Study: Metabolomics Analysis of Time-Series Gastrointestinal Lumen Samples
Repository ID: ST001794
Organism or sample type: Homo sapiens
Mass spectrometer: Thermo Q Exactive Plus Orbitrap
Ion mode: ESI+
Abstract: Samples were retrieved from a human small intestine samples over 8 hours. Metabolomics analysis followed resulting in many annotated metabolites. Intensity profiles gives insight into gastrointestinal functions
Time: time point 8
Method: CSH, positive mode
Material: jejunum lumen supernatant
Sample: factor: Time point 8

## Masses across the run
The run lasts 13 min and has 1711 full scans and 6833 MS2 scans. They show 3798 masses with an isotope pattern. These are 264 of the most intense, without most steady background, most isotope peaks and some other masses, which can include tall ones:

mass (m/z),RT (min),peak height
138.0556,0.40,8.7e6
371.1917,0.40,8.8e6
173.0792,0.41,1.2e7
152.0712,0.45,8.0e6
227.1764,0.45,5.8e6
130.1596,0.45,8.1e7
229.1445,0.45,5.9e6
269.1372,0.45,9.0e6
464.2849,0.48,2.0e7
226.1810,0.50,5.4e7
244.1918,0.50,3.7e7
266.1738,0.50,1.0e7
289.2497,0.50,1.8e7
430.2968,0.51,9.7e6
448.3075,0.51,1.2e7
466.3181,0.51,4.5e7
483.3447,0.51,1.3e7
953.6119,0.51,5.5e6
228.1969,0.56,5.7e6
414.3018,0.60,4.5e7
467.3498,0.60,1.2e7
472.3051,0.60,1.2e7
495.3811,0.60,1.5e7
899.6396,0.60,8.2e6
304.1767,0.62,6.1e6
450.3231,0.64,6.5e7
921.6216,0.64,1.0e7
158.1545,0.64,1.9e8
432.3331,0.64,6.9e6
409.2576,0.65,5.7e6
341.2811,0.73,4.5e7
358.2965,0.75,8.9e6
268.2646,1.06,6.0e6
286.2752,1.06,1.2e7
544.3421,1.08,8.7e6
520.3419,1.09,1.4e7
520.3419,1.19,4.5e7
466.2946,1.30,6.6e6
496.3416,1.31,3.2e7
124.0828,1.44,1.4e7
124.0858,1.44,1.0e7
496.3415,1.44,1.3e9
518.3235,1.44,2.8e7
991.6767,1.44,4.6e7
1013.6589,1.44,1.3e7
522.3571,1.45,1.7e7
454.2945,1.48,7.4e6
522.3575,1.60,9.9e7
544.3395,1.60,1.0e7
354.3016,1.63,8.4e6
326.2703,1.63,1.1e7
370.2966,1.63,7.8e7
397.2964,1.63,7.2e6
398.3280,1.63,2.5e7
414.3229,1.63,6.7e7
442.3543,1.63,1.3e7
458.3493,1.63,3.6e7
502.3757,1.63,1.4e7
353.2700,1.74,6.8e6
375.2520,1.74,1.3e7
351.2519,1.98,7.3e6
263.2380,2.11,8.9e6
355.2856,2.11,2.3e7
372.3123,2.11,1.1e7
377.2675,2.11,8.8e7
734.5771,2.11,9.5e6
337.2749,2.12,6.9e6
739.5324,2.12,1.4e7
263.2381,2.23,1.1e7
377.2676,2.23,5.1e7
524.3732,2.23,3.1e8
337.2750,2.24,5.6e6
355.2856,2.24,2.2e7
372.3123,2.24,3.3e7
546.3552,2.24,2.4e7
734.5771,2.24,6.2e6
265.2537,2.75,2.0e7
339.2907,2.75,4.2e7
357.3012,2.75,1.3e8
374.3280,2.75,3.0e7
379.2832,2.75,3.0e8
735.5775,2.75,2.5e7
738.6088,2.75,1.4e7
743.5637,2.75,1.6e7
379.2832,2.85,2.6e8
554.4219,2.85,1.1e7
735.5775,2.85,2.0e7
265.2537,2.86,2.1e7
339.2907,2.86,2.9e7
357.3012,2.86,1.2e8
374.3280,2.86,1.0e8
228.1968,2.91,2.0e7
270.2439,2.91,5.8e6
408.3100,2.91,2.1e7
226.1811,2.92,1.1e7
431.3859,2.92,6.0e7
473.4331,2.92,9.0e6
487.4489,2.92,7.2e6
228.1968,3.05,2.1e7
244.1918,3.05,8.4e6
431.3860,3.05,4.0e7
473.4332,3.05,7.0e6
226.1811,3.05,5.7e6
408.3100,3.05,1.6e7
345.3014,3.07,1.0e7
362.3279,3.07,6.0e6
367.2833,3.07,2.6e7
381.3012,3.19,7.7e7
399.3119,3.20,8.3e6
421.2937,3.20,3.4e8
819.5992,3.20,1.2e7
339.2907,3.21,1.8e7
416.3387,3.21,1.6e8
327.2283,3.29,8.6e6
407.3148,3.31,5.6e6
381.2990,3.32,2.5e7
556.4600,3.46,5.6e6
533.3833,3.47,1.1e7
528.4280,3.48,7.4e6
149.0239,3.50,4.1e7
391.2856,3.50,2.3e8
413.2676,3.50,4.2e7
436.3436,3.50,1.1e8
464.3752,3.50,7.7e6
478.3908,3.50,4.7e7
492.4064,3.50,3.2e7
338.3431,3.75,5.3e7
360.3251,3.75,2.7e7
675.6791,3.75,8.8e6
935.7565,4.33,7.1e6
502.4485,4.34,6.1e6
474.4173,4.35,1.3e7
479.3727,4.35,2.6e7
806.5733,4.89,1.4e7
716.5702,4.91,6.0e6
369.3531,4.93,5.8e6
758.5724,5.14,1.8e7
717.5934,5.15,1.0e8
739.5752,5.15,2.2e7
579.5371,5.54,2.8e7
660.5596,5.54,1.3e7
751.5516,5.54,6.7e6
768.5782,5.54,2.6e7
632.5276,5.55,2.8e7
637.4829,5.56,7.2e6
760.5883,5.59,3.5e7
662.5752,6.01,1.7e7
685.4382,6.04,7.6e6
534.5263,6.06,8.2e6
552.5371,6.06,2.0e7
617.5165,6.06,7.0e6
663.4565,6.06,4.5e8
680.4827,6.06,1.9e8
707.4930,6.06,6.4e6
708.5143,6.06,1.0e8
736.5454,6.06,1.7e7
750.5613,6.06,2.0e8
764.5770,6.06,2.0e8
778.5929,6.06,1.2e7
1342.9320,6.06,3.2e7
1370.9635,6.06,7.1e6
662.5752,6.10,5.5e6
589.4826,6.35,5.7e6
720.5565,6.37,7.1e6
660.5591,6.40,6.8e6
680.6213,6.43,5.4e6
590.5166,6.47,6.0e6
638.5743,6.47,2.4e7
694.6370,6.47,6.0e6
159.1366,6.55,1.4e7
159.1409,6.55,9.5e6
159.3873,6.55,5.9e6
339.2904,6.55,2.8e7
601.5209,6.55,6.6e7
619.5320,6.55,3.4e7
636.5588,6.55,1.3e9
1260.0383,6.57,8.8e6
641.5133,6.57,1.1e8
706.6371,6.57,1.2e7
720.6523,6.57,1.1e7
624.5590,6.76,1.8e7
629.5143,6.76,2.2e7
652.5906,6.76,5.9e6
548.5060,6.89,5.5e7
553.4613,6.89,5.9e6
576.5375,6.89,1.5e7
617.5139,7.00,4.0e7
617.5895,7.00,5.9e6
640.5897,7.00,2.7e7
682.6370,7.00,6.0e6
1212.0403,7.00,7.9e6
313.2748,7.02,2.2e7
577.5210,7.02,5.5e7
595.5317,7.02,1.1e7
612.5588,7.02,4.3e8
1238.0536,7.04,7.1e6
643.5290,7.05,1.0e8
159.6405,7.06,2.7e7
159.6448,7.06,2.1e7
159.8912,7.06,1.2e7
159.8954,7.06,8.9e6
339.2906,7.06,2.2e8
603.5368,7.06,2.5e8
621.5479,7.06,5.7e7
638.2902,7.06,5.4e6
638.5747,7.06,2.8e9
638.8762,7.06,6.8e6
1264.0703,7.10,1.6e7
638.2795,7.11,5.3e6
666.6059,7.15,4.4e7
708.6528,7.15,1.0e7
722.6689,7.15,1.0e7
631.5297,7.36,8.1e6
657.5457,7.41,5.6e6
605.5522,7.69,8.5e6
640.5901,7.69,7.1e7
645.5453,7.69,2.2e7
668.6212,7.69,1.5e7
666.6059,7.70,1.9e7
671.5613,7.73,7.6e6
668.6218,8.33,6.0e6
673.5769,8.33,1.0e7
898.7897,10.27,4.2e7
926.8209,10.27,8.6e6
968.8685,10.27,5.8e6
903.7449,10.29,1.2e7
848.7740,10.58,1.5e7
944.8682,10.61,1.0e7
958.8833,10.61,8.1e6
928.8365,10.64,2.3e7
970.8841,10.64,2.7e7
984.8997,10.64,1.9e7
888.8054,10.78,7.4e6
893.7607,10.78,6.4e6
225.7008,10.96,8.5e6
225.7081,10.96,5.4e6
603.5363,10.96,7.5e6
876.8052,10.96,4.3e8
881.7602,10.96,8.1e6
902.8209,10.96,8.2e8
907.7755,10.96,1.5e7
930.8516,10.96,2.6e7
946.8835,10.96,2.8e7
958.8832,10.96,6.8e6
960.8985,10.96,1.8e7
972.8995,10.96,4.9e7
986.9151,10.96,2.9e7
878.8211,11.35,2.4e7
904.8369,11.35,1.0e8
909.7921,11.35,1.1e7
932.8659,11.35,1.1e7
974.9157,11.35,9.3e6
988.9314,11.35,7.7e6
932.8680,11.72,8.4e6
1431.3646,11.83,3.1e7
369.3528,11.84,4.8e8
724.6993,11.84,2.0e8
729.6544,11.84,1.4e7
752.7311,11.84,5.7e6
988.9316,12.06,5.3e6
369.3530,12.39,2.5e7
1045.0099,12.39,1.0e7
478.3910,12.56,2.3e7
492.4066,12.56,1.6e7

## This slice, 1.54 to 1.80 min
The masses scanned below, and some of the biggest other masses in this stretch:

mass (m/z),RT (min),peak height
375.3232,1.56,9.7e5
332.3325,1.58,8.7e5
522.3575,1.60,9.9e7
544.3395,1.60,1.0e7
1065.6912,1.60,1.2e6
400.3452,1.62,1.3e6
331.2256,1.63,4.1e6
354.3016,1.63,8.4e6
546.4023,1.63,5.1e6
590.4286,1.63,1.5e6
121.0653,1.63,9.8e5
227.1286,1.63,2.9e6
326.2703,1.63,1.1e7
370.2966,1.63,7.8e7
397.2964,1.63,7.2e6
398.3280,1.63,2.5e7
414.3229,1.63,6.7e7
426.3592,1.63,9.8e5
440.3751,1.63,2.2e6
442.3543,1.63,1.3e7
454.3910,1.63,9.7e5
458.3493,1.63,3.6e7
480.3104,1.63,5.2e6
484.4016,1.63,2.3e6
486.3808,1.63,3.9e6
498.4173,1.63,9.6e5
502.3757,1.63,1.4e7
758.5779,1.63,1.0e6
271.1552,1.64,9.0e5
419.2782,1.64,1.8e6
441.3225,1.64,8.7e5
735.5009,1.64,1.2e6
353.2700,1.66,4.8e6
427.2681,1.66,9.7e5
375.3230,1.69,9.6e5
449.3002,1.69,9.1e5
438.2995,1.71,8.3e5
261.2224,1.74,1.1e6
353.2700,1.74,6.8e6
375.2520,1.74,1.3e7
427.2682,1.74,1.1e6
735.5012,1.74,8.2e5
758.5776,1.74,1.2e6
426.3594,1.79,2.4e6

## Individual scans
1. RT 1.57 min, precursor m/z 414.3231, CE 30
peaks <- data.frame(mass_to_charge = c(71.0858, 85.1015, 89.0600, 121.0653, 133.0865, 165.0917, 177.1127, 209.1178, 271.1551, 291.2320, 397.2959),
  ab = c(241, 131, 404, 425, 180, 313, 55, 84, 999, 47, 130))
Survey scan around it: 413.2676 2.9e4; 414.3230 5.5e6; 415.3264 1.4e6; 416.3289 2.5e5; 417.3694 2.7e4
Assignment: Ion formula C23H44NO5+; adduct and structure open. (p = 1.00).
Annotated peaks:
  397.2959 = C23H41O5+ loss of NH3
  271.1551 = C14H23O5+
  209.1178 = C12H17O3+
  165.0917 = C10H13O2+
  121.0653 = C8H9O+
  85.1015 = C6H13+
  71.0858 = C5H11+

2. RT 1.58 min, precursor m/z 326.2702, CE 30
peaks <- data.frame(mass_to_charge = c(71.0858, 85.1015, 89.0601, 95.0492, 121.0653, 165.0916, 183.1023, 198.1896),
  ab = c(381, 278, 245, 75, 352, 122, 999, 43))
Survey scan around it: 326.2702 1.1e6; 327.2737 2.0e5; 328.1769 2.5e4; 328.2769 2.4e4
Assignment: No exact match. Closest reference: MG 18:3 ([M+NH4]+ 370.2952), shifted by -44.0262 (-C2H4O). Likely C19H32O3, observed as [M+NH4]+. The formula is firmer than the structure.
Annotated peaks:
  183.1023 = C10H15O3+
  165.0916 = C10H13O2+
  121.0653 = C8H9O+
  95.0492 = C6H7O+
  85.1015 = C6H13+
  71.0858 = C5H11+

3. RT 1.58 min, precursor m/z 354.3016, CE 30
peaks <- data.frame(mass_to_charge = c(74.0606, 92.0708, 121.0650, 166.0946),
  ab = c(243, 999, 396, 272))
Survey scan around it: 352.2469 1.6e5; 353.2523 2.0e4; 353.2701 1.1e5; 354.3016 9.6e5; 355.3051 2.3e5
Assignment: Ion formula C21H40NO3+; adduct and structure open. (p = 0.95).
Annotated peaks:
  121.0650 = C8H9O+
  92.0708 = C3H10NO2+
  74.0606 = C3H8NO+
Structure candidates for C21H39NO3 [M+H]+, most likely first:
  N-(2,3-dihydroxypropyl)octadeca-9,12-dienamide, CCCCCC=CCC=CCCCCCCCC(=O)NCC(O)CO, p=33%
  other, p=67%

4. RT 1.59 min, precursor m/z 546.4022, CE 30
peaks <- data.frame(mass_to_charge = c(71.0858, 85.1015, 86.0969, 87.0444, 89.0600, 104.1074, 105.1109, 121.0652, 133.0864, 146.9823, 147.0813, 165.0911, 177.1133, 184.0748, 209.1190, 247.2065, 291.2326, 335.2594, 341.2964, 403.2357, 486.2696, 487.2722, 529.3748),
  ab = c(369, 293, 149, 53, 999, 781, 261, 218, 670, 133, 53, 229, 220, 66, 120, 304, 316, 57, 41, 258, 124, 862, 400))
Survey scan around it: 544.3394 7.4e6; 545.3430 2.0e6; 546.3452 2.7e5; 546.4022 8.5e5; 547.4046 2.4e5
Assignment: Ion formula C29H56NO8+; adduct and structure open. (p = 1.00).
Annotated peaks:
  529.3748 = C29H53O8+ loss of NH3
  291.2326 = C19H31O2+
  247.2065 = C17H27O+
  165.0911 = C10H13O2+
  147.0813 = C10H11O+
  121.0652 = C8H9O+
  87.0444 = C4H7O2+
  85.1015 = C6H13+
  71.0858 = C5H11+

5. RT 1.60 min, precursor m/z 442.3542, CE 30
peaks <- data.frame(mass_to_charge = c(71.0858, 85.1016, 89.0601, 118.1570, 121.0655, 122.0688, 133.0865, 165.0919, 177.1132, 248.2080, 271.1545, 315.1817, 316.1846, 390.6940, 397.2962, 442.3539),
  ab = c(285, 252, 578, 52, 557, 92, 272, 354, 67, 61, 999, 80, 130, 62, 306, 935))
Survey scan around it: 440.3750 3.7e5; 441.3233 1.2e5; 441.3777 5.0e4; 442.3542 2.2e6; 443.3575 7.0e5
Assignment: Ion formula C25H48NO5+; adduct and structure open. (p = 0.96).
Annotated peaks:
  442.3539 = precursor
  397.2962 = C23H41O5+ loss of C2H7N
  271.1545 = C14H23O5+
  165.0919 = C10H13O2+
  121.0655 = C8H9O+
  85.1016 = C6H13+
  71.0858 = C5H11+

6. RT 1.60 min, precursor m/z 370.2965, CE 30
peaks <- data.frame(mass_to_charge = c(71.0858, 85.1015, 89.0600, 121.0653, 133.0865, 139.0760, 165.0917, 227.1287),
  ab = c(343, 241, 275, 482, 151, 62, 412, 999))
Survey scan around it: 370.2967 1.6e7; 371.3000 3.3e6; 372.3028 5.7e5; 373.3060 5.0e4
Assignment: Ion C21H40NO4+, likely [M+NH4]+ of C21H36O4; structure open. (p = 0.98). Class: Phenol ethers.
Annotated peaks:
  227.1287 = C12H19O4+
  165.0917 = C10H13O2+
  139.0760 = C8H11O2+
  121.0653 = C8H9O+
  85.1015 = C6H13+
  71.0858 = C5H11+
Structure candidates for C21H36O4 [M+NH4]+, most likely first:
  CCCCCCC(C)(C)c1ccc(OCCOCCOCCO)cc1, p=29%
  other, p=71%

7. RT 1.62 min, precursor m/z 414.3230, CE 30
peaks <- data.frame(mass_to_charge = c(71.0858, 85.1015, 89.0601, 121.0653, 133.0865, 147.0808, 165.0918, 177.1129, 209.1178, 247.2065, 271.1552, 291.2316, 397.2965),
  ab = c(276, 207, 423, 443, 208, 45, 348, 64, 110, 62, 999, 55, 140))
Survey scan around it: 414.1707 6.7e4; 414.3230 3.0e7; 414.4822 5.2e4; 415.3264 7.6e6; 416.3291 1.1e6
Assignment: Ion formula C23H44NO5+; adduct and structure open. (p = 1.00).
Annotated peaks:
  397.2965 = C23H41O5+ loss of NH3
  271.1552 = C14H23O5+
  209.1178 = C12H17O3+
  165.0918 = C10H13O2+
  147.0808 = C10H11O+
  121.0653 = C8H9O+
  85.1015 = C6H13+
  71.0858 = C5H11+

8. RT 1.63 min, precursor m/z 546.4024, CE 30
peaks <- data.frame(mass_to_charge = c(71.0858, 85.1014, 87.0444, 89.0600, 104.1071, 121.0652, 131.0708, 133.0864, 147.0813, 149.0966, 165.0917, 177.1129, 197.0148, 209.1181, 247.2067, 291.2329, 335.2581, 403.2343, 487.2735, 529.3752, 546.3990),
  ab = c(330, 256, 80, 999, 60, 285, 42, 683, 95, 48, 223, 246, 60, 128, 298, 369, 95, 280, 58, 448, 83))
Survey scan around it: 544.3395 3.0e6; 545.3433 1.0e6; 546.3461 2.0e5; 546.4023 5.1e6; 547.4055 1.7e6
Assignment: Ion formula C29H56NO8+; adduct and structure open. (p = 1.00). Class: Benzene and substituted derivatives.
Annotated peaks:
  546.3990 = precursor
  529.3752 = C29H53O8+ loss of NH3
  403.2343 = C20H35O8+
  291.2329 = C19H31O2+
  247.2067 = C17H27O+
  209.1181 = C12H17O3+
  165.0917 = C10H13O2+
  149.0966 = C10H13O+
  147.0813 = C10H11O+
  131.0708 = C6H11O3+
  121.0652 = C8H9O+
  87.0444 = C4H7O2+
  85.1014 = C6H13+
  71.0858 = C5H11+

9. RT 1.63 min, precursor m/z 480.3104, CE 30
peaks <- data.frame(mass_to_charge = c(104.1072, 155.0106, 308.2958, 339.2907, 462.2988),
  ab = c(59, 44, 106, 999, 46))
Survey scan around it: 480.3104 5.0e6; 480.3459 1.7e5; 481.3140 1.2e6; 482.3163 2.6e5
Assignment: Ion formula C25H47KNO5+; adduct and structure open. This ion alone may not settle the call. (p = 0.94).
Annotated peaks:
  462.2988 = C25H45KNO4+ loss of H2O
  339.2907 = C21H39O3+
  308.2958 = C20H38NO+
  155.0106 = C5H8KO3+
  104.1072 = C5H14NO+

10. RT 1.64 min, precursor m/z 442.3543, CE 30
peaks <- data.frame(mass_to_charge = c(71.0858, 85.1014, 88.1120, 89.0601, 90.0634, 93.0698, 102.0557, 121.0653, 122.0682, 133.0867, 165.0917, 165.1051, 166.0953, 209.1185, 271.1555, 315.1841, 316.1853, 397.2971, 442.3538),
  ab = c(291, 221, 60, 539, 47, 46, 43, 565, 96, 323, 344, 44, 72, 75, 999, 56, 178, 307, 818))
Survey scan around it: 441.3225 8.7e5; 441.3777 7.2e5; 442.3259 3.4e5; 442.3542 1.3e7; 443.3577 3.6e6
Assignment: Ion formula C25H48NO5+; adduct and structure open. (p = 0.96).
Annotated peaks:
  442.3538 = precursor
  397.2971 = C23H41O5+ loss of C2H7N
  271.1555 = C14H23O5+
  209.1185 = C12H17O3+
  165.0917 = C10H13O2+
  121.0653 = C8H9O+
  93.0698 = C7H9+
  85.1014 = C6H13+
  71.0858 = C5H11+

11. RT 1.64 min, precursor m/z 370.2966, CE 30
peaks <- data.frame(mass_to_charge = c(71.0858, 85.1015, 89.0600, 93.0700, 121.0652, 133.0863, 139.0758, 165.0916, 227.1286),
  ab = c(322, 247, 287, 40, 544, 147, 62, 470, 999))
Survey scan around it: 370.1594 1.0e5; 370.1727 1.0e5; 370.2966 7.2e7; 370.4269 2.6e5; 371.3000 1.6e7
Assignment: Ion C21H40NO4+, likely [M+NH4]+ of C21H36O4; structure open. (p = 0.98). Class: Phenol ethers.
Annotated peaks:
  227.1286 = C12H19O4+
  165.0916 = C10H13O2+
  139.0758 = C8H11O2+
  121.0652 = C8H9O+
  93.0700 = C7H9+
  85.1015 = C6H13+
  71.0858 = C5H11+
Structure candidates for C21H36O4 [M+NH4]+, most likely first:
  CCCCCCC(C)(C)c1ccc(OCCOCCOCCO)cc1, p=29%
  other, p=71%

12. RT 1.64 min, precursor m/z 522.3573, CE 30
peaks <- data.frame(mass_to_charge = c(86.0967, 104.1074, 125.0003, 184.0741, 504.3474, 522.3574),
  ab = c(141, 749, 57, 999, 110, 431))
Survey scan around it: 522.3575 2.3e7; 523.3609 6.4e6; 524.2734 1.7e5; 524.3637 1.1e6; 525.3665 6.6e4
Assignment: Fragments are those of a lysophosphatidylcholine. Mass fits LPC 18:1, C26H52NO7P, as [M+H]+. Double-bond position and branching are not determined.
Annotated peaks:
  522.3574 = precursor
  504.3474 = C26H51NO6P+ loss of H2O
  184.0741 = C5H15NO4P+
  125.0003 = C2H6O4P+
  104.1074 = C5H14NO+
  86.0967 = C5H12N+

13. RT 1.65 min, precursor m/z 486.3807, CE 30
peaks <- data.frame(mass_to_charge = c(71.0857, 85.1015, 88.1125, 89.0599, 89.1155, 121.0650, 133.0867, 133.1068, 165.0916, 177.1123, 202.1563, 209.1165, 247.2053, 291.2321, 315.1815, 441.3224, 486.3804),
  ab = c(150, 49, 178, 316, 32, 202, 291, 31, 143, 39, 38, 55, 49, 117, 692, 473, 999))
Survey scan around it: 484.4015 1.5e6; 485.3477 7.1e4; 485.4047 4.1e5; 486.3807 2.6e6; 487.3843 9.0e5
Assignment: Ion formula C27H52NO6+; adduct and structure open. (p = 0.94).
Annotated peaks:
  486.3804 = precursor
  441.3224 = C25H45O6+ loss of C2H7N
  315.1815 = C16H27O6+
  165.0916 = C10H13O2+
  121.0650 = C8H9O+
  85.1015 = C6H13+
  71.0857 = C5H11+

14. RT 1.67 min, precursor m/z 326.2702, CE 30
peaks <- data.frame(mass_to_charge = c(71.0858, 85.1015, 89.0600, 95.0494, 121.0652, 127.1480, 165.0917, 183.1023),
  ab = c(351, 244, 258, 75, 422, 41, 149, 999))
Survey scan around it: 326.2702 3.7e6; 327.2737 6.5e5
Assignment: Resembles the [M+NH4]+ spectrum of MG 18:3 (m/z 370.2952); the precursor differs by -C2H4O. Likely C19H32O3, observed as [M+NH4]+. Treat the relationship as a lead only.
Annotated peaks:
  183.1023 = C10H15O3+
  165.0917 = C10H13O2+
  121.0652 = C8H9O+
  95.0494 = C6H7O+
  85.1015 = C6H13+
  71.0858 = C5H11+

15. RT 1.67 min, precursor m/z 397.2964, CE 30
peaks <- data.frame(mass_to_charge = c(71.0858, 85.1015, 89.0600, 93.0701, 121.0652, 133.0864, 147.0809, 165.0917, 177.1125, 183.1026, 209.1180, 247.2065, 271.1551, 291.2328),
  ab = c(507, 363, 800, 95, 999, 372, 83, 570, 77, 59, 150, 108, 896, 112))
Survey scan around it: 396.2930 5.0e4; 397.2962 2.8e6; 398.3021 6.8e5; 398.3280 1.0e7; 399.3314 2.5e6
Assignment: Elutes with scan 1, and together they fit one molecule, C23H40O5, as [M+NH4]+ there and [M+H]+ here. That would make the ion C23H41O5+.
Annotated peaks:
  291.2328 = C19H31O2+
  271.1551 = C14H23O5+
  247.2065 = C17H27O+
  209.1180 = C12H17O3+
  183.1026 = C10H15O3+
  165.0917 = C10H13O2+
  147.0809 = C10H11O+
  121.0652 = C8H9O+
  93.0701 = C7H9+
  85.1015 = C6H13+
  71.0858 = C5H11+

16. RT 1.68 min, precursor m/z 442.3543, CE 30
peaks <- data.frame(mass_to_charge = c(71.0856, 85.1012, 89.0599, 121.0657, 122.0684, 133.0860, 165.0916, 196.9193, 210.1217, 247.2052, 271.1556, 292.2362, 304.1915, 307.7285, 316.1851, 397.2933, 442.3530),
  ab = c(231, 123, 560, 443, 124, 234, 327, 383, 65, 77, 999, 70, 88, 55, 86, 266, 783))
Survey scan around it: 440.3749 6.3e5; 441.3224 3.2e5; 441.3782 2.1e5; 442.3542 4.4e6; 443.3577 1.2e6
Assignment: Ion formula C25H48NO5+; adduct and structure open. (p = 0.96).
Annotated peaks:
  442.3530 = precursor
  271.1556 = C14H23O5+
  165.0916 = C10H13O2+
  121.0657 = C8H9O+
  85.1012 = C6H13+
  71.0856 = C5H11+

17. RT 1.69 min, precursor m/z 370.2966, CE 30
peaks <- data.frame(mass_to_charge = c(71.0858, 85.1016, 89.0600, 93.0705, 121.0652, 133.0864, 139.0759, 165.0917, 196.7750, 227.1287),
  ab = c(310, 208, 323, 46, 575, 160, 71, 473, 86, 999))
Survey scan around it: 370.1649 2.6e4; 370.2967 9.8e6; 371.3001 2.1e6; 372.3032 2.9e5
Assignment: Ion C21H40NO4+, likely [M+NH4]+ of C21H36O4; structure open. (p = 0.98). Class: Phenol ethers.
Annotated peaks:
  227.1287 = C12H19O4+
  165.0917 = C10H13O2+
  139.0759 = C8H11O2+
  121.0652 = C8H9O+
  93.0705 = C7H9+
  85.1016 = C6H13+
  71.0858 = C5H11+
Structure candidates for C21H36O4 [M+NH4]+, most likely first:
  CCCCCCC(C)(C)c1ccc(OCCOCCOCCO)cc1, p=29%
  other, p=71%

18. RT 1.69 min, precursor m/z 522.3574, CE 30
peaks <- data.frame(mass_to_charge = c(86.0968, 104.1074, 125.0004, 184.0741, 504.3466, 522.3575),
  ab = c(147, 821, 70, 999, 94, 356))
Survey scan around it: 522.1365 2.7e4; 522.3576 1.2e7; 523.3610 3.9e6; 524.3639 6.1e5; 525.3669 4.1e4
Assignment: [M+H]+ of LPC 18:1, C26H52NO7P (rule-based lipid annotation).
Annotated peaks:
  522.3575 = precursor
  504.3466 = C26H51NO6P+ loss of H2O
  184.0741 = C5H15NO4P+
  125.0004 = C2H6O4P+
  104.1074 = C5H14NO+
  86.0968 = C5H12N+

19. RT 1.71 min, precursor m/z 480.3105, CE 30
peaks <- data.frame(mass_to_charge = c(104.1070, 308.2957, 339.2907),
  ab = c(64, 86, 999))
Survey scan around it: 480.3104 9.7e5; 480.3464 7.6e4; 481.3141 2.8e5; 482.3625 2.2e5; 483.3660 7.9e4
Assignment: Ion formula C25H47KNO5+; adduct and structure open. This ion alone may not settle the call. (p = 0.94).
Annotated peaks:
  339.2907 = C21H39O3+
  308.2957 = C20H38NO+
  104.1070 = C5H14NO+

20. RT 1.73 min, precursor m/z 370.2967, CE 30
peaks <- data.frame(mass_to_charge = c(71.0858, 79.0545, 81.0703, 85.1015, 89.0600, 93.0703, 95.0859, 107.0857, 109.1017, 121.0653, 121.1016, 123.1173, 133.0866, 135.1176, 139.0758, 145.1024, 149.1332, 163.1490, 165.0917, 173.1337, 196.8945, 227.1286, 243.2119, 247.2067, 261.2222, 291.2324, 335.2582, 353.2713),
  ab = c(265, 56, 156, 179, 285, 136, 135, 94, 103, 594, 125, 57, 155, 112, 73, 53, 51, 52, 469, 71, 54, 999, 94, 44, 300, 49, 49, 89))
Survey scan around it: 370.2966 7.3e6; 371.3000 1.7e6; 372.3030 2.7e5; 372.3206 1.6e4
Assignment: Ion C21H40NO4+, likely [M+NH4]+ of C21H36O4; structure open. (p = 0.99).
Annotated peaks:
  291.2324 = C19H31O2+
  261.2222 = C18H29O+
  243.2119 = C18H27+
  227.1286 = C12H19O4+
  173.1337 = C13H17+
  165.0917 = C10H13O2+
  163.1490 = C12H19+
  149.1332 = C11H17+
  145.1024 = C11H13+
  139.0758 = C8H11O2+
  135.1176 = C10H15+
  123.1173 = C9H15+
  121.1016 = C9H13+
  121.0653 = C8H9O+
  109.1017 = C8H13+
  107.0857 = C8H11+
  95.0859 = C7H11+
  93.0703 = C7H9+
  85.1015 = C6H13+
  81.0703 = C6H9+
  79.0545 = C6H7+
  71.0858 = C5H11+

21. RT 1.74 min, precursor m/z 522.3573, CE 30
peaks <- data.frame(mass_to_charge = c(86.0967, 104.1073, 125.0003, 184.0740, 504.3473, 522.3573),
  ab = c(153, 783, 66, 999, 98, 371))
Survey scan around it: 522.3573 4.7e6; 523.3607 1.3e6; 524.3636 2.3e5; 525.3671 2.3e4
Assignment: lysophosphatidylcholine; LPC 18:1; C26H52NO7P; [M+H]+.
Annotated peaks:
  522.3573 = precursor
  504.3473 = C26H51NO6P+ loss of H2O
  184.0740 = C5H15NO4P+
  125.0003 = C2H6O4P+
  104.1073 = C5H14NO+
  86.0967 = C5H12N+

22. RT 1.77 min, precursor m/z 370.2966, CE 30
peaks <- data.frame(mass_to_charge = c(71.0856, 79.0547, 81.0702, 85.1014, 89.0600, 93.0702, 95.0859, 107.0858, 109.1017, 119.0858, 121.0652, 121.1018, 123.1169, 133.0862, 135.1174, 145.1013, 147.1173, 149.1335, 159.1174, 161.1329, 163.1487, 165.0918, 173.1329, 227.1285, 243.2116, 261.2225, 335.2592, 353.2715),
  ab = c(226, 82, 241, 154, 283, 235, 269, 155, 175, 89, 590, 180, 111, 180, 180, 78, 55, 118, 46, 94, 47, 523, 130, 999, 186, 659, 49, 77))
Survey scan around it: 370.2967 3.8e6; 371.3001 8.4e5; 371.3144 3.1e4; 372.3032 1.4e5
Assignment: Ion C21H40NO4+, likely [M+NH4]+ of C21H36O4; structure open. (p = 0.99).
Annotated peaks:
  335.2592 = C21H35O3+ loss of H2O + NH3
  261.2225 = C18H29O+
  243.2116 = C18H27+
  227.1285 = C12H19O4+
  173.1329 = C13H17+
  165.0918 = C10H13O2+
  163.1487 = C12H19+
  161.1329 = C12H17+
  159.1174 = C12H15+
  149.1335 = C11H17+
  147.1173 = C11H15+
  145.1013 = C11H13+
  135.1174 = C10H15+
  123.1169 = C9H15+
  121.1018 = C9H13+
  121.0652 = C8H9O+
  119.0858 = C9H11+
  109.1017 = C8H13+
  107.0858 = C8H11+
  95.0859 = C7H11+
  93.0702 = C7H9+
  85.1014 = C6H13+
  81.0702 = C6H9+
  79.0547 = C6H7+
  71.0856 = C5H11+

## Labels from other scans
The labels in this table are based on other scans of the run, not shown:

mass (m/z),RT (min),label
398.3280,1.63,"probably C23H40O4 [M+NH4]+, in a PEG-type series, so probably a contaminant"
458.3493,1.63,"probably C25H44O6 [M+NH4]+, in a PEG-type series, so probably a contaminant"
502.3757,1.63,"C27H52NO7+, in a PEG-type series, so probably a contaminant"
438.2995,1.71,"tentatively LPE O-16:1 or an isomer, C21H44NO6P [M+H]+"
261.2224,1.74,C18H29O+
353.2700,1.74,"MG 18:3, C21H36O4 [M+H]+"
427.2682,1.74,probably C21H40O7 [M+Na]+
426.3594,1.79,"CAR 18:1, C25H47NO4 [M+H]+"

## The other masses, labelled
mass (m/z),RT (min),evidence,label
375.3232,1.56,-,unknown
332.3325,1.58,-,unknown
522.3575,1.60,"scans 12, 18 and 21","LPC 18:1, C26H52NO7P [M+H]+"
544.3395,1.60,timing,probably [M+Na]+ of the molecule that gives 522.3575 (LPC 18:1)
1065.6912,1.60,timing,probably [2M+Na]+ of the molecule that gives 522.3575 (LPC 18:1)
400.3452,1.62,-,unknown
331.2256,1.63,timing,"probably [M+Na]+ of the molecule that gives 326.2703 (C19H32O3), in a PEG-type series, so probably a contaminant"
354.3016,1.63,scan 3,"C21H40NO3+, in a PEG-type series, so probably a contaminant"
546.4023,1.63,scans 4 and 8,"C29H56NO8+, in a PEG-type series, so probably a contaminant"
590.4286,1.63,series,"likely a PEG-type polymer or detergent, in a series 44.026 Da apart in neutral mass"
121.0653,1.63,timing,"probably an in-source fragment of the molecule that gives 370.2966 (C21H36O4), in a PEG-type series, so probably a contaminant"
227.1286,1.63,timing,"probably an in-source fragment of the molecule that gives 370.2966 (C21H36O4), in a PEG-type series, so probably a contaminant"
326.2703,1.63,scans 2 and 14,"probably C19H32O3 [M+NH4]+, in a PEG-type series, so probably a contaminant"
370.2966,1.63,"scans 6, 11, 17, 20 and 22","probably C21H36O4 [M+NH4]+, in a PEG-type series, so probably a contaminant"
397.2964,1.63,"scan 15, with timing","probably [M+H]+ of the molecule that gives 414.3229 (C23H40O5), in a PEG-type series, so probably a contaminant"
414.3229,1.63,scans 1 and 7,"C23H44NO5+, which with 397.2964, 419.2782 and 271.1552 fits [M+NH4]+ of C23H40O5, in a PEG-type series, so probably a contaminant"
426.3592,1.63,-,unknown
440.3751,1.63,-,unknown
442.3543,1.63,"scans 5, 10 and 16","C25H48NO5+, in a PEG-type series, so probably a contaminant"
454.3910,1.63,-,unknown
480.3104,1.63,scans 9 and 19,probably C25H47KNO5+
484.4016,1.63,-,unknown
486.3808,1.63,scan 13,"C27H52NO6+, in a PEG-type series, so probably a contaminant"
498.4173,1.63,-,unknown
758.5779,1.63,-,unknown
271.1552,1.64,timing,"probably an in-source fragment of the molecule that gives 414.3229 (C23H40O5), in a PEG-type series, so probably a contaminant"
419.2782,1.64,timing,"probably [M+Na]+ of the molecule that gives 414.3229 (C23H40O5), in a PEG-type series, so probably a contaminant"
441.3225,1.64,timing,"probably [M+H]+ of the molecule that gives 458.3493 (C25H44O6), in a PEG-type series, so probably a contaminant"
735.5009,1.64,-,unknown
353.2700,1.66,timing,"probably [M+H]+ of the molecule that gives 370.2966 (C21H36O4), in a PEG-type series, so probably a contaminant"
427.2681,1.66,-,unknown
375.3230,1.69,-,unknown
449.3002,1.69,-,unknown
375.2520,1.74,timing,probably [M+Na]+ of the molecule that gives 353.2700 (MG 18:3)
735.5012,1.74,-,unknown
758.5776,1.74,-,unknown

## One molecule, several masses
- At 1.60 min, 3 masses probably come from one molecule, LPC 18:1 (C26H52NO7P): 522.3575 [M+H]+, 544.3395 [M+Na]+ and 1065.6912 [2M+Na]+.
- At 1.63 min, 4 masses probably come from one molecule, C21H36O4, in a PEG-type series, so probably a contaminant: 370.2966 [M+NH4]+, 353.2700 [M+H]+, 121.0653 fragment and 227.1286 fragment.
- At 1.63 min, 2 masses probably come from one molecule, C19H32O3, in a PEG-type series, so probably a contaminant: 326.2703 [M+NH4]+ and 331.2256 [M+Na]+.
- At 1.63 min, 2 masses probably come from one molecule, C25H44O6, in a PEG-type series, so probably a contaminant: 458.3493 [M+NH4]+ and 441.3225 [M+H]+.
- At 1.63 min, 4 masses probably come from one molecule, C23H40O5, in a PEG-type series, so probably a contaminant: 414.3229 [M+NH4]+, 397.2964 [M+H]+, 419.2782 [M+Na]+ and 271.1552 fragment.
- At 1.74 min, 2 masses probably come from one molecule, MG 18:3 (C21H36O4): 353.2700 [M+H]+ and 375.2520 [M+Na]+.